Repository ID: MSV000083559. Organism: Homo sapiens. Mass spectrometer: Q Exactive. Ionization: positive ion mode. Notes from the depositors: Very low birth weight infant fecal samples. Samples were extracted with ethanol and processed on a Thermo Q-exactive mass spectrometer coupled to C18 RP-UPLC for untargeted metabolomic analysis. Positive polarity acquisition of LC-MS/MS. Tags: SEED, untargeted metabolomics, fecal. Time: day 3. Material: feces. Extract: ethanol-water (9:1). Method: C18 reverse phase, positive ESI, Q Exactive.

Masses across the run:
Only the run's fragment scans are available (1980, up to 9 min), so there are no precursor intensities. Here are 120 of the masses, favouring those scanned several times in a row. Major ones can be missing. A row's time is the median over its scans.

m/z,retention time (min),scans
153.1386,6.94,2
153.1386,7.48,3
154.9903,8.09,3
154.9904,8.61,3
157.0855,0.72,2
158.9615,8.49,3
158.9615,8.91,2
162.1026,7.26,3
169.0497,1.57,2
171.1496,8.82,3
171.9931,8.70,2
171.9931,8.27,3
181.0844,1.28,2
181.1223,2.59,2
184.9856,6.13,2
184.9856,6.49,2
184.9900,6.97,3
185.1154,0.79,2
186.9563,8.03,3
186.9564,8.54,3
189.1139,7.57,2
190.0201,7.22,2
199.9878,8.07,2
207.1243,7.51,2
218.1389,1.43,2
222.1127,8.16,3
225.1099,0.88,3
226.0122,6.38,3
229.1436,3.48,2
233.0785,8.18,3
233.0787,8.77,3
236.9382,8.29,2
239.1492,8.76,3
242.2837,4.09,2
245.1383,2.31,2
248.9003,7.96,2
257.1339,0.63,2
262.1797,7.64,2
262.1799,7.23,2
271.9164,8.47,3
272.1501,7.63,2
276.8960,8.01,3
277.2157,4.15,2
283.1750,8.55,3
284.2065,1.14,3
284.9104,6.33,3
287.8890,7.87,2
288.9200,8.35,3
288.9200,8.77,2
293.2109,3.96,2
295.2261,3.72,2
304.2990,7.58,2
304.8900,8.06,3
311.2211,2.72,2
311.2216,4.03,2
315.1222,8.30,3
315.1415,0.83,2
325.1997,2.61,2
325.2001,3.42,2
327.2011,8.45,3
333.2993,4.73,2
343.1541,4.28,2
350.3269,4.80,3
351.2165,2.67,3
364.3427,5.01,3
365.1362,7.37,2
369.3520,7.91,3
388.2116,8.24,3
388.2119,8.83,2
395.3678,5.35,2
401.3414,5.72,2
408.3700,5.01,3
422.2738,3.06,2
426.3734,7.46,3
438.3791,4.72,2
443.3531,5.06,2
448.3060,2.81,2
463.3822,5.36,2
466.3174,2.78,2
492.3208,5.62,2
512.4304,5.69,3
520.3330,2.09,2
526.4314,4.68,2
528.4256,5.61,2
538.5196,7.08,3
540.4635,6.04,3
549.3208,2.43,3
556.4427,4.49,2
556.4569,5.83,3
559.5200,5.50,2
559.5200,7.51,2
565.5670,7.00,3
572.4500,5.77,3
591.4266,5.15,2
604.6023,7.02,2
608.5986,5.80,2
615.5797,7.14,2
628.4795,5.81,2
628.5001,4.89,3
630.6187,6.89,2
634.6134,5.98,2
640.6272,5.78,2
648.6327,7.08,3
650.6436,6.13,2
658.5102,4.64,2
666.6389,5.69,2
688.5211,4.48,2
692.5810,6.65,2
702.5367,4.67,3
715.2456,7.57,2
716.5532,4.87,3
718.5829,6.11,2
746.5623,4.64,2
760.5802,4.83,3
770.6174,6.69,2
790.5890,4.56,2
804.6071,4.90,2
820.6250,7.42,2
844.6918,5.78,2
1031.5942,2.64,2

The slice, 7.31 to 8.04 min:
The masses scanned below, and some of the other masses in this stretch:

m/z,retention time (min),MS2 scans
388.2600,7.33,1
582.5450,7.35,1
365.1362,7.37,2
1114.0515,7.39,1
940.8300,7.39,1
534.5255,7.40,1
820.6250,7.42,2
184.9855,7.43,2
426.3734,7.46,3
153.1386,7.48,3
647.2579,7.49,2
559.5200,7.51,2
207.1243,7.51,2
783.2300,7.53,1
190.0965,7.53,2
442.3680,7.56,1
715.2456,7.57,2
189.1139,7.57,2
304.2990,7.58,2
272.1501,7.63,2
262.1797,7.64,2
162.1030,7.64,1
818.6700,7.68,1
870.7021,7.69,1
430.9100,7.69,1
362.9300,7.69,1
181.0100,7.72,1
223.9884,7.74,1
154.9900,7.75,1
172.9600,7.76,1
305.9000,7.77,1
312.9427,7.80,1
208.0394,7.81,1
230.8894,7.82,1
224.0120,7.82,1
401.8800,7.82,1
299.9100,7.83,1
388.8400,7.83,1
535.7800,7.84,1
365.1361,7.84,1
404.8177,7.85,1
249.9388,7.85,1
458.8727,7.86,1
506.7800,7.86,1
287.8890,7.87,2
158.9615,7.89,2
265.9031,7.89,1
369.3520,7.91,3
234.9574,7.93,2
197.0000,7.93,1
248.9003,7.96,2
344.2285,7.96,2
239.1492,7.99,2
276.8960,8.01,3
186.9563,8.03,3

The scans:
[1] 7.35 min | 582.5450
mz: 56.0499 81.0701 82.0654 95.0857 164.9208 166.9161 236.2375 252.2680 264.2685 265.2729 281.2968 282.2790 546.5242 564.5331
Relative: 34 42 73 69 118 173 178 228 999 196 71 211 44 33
Likely the lipid Cer 36:1;O3 (C36H71NO4, [M+H]+). Estimated probability 0.88.
Fragment ions: 546.5242 = C36H68NO2+; 282.2790 = C18H36NO+; 264.2685 = C18H34N+; 252.2680 = C17H34N+; 236.2375 = C16H30N+; 95.0857 = C7H11+; 82.0654 = C5H8N+; 81.0701 = C6H9+

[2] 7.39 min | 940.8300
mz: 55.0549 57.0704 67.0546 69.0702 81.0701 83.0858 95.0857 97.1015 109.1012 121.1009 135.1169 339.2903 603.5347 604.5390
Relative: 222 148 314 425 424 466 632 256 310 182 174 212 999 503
Ion formula probably C60H110NO6+.
Fragment ions: 604.5390 = C39H72O4+•; 603.5347 = C39H71O4+; 339.2903 = C21H39O3+; 135.1169 = C10H15+; 121.1009 = C9H13+; 109.1012 = C8H13+; 97.1015 = C7H13+; 95.0857 = C7H11+; 83.0858 = C6H11+; 81.0701 = C6H9+; 69.0702 = C5H9+; 67.0546 = C5H7+; 57.0704 = C4H9+; 55.0549 = C4H7+

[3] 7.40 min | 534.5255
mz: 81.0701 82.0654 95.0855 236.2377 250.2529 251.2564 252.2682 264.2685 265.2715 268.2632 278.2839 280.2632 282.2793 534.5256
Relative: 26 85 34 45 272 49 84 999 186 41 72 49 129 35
[M+H-H2O]+ of Cer 18:1;O2/17:0, C35H69NO3 (rule-based lipid annotation).
Fragment ions: 534.5256 = C35H68NO2+ precursor; 282.2793 = C18H36NO+; 280.2632 = C18H34NO+; 278.2839 = C19H36N+; 268.2632 = C17H34NO+; 264.2685 = C18H34N+; 252.2682 = C17H34N+; 250.2529 = C17H32N+; 236.2377 = C16H30N+; 82.0654 = C5H8N+

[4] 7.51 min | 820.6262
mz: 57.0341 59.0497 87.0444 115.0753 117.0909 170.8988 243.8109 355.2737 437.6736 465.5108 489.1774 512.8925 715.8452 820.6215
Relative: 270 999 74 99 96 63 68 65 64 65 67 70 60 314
A weak lead: HexCer 40:2;O3, C46H87NO9, [M+Na]+. This ion alone may not settle the call. Estimated probability 0.56.
Fragment ions: 820.6215 = C46H87NNaO9+ precursor; 117.0909 = C6H13O2+; 115.0753 = C6H11O2+; 87.0444 = C4H7O2+; 59.0497 = C3H7O+; 57.0341 = C3H5O+

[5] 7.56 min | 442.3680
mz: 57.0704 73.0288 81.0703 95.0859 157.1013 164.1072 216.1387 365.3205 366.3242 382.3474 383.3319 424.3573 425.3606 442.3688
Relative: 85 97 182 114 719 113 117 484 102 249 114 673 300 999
The ion is C29H48NO2+. Estimated probability 0.92.
Fragment ions: 442.3688 = C29H48NO2+ precursor; 424.3573 = C29H46NO+; 383.3319 = C27H43O+; 382.3474 = C27H44N+; 365.3205 = C27H41+; 216.1387 = C14H18NO+; 164.1072 = C10H14NO+; 157.1013 = C12H13+; 95.0859 = C7H11+; 81.0703 = C6H9+; 73.0288 = C3H5O2+; 57.0704 = C4H9+

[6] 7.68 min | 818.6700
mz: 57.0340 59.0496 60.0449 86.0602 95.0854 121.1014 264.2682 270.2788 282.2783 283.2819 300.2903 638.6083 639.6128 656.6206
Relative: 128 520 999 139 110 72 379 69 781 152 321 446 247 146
Ion C46H92NO10+, likely [M+H]+ of C46H91NO10; structure open. Estimated probability 0.97.
Fragment ions: 656.6206 = C40H82NO5+; 638.6083 = C40H80NO4+; 300.2903 = C18H38NO2+; 282.2783 = C18H36NO+; 270.2788 = C17H36NO+; 264.2682 = C18H34N+; 121.1014 = C9H13+; 95.0854 = C7H11+; 86.0602 = C4H8NO+; 60.0449 = C2H6NO+; 59.0496 = C3H7O+; 57.0340 = C3H5O+

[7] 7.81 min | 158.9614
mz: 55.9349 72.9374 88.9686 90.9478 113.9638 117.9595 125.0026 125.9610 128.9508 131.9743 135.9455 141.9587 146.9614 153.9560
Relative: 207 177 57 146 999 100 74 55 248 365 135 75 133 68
Likely salt cluster ion. Estimated probability 0.80.

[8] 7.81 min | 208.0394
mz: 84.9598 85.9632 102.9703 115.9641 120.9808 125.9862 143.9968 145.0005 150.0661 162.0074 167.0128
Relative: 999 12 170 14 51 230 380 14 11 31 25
Likely calcium adduct ion: CaC7H10N3O2+. Estimated probability 0.80.

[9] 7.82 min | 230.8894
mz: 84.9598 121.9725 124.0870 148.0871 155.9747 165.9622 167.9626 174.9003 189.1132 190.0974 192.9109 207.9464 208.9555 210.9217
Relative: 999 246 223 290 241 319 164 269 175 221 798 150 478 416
Likely inorganic or metal-containing ion. Estimated probability 0.80.

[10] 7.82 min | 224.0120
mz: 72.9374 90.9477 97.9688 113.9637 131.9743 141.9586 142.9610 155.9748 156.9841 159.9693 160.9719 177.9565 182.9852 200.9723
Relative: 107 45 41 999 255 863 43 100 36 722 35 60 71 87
Likely inorganic or metal-containing ion. Estimated probability 0.80.

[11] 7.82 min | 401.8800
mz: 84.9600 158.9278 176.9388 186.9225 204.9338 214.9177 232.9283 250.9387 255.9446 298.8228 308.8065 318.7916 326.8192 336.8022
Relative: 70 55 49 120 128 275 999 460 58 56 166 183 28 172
Likely inorganic or metal-containing ion. Estimated probability 0.80.

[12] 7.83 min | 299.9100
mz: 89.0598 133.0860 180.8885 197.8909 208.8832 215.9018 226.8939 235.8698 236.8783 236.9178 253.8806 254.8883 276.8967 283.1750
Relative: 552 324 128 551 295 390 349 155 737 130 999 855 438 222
Likely inorganic or metal-containing ion. Estimated probability 0.80.

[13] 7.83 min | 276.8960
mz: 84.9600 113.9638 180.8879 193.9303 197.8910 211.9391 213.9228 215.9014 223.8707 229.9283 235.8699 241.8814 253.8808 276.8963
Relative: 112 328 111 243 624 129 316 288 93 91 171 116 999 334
Likely inorganic or metal-containing ion. Estimated probability 0.80.

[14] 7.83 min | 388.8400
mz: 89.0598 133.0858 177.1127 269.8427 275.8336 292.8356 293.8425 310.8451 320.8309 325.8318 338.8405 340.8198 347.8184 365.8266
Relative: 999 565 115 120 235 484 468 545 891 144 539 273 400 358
Likely inorganic or metal-containing ion. Estimated probability 0.80.

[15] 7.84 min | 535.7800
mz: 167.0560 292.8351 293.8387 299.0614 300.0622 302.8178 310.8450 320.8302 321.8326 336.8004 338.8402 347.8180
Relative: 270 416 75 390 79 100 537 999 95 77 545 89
Likely inorganic or metal-containing ion. Estimated probability 0.80.

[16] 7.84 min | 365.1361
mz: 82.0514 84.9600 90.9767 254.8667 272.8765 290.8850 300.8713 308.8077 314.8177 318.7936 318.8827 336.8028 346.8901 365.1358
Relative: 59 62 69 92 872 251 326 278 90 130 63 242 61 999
Ion formula probably C20H22NaO5+. This ion alone may not settle the call. Much of the strong signal is not assigned to this ion.

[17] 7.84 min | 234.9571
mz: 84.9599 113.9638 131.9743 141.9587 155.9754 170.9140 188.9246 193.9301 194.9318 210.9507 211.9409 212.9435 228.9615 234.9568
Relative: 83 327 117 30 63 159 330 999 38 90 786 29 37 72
Likely inorganic or metal-containing ion. Estimated probability 0.80.

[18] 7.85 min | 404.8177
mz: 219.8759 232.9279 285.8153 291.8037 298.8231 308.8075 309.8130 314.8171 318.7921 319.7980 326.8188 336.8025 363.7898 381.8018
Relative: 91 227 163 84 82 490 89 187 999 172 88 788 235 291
Likely inorganic or metal-containing ion. Estimated probability 0.80.

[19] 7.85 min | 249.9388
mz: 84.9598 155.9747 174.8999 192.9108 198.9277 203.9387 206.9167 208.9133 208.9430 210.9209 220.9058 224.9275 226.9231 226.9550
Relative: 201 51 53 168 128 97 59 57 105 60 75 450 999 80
Likely inorganic or metal-containing ion. Estimated probability 0.80.

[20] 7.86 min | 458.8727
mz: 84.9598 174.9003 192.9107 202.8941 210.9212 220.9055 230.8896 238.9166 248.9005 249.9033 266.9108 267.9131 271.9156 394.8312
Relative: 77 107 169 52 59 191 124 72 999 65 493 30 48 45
Likely inorganic or metal-containing ion. Estimated probability 0.80.

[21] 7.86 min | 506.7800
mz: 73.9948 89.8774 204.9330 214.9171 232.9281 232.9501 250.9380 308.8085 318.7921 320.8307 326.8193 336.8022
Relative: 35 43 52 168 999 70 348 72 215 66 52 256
Likely inorganic or metal-containing ion. Estimated probability 0.80.

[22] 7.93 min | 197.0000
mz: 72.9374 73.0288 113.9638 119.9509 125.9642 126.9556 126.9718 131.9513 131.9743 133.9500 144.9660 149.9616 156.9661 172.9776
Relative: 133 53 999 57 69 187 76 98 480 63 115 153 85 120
Likely inorganic or metal-containing ion. Estimated probability 0.80.

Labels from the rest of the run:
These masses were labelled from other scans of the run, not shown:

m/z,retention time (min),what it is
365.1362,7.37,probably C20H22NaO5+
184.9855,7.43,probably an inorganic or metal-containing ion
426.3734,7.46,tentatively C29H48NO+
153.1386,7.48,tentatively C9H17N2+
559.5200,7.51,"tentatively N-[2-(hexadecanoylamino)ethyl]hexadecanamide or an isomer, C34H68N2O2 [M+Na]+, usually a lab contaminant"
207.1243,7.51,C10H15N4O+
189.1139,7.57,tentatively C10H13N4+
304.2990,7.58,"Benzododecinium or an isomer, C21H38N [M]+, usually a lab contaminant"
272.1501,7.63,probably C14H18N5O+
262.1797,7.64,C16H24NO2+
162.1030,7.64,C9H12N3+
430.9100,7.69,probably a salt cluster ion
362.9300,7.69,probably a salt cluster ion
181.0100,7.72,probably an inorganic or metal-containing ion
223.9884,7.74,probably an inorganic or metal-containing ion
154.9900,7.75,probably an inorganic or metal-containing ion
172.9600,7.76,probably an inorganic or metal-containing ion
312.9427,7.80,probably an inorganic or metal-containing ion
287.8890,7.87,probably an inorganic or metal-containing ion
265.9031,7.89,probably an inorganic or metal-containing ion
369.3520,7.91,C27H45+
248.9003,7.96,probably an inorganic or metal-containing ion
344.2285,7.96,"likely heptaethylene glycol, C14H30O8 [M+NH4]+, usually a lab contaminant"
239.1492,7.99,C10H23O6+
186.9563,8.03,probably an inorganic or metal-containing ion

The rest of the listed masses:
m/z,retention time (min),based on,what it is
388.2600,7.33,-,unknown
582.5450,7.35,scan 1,"likely Cer 36:1;O3, C36H71NO4 [M+H]+"
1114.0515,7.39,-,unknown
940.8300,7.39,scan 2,tentatively C60H110NO6+
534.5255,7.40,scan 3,"Cer 18:1;O2/17:0, C35H69NO3 [M+H-H2O]+"
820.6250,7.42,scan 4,"tentatively HexCer 40:2;O3, C46H87NO9 [M+Na]+"
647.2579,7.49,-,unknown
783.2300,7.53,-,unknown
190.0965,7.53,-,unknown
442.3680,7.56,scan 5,C29H48NO2+
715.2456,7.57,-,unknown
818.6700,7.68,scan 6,probably C46H91NO10 [M+H]+
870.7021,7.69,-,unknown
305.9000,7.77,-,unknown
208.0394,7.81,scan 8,probably a calcium adduct ion
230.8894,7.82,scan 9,probably an inorganic or metal-containing ion
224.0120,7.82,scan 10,probably an inorganic or metal-containing ion
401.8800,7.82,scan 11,probably an inorganic or metal-containing ion
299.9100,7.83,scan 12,probably an inorganic or metal-containing ion
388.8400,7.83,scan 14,probably an inorganic or metal-containing ion
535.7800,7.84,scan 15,probably an inorganic or metal-containing ion
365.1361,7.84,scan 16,tentatively C20H22NaO5+ (the spectrum may be mixed)
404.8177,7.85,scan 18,probably an inorganic or metal-containing ion
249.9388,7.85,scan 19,probably an inorganic or metal-containing ion
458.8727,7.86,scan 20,probably an inorganic or metal-containing ion
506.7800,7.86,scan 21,probably an inorganic or metal-containing ion
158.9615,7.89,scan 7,probably a salt cluster ion
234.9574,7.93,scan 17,probably an inorganic or metal-containing ion
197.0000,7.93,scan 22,probably an inorganic or metal-containing ion
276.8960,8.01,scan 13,probably an inorganic or metal-containing ion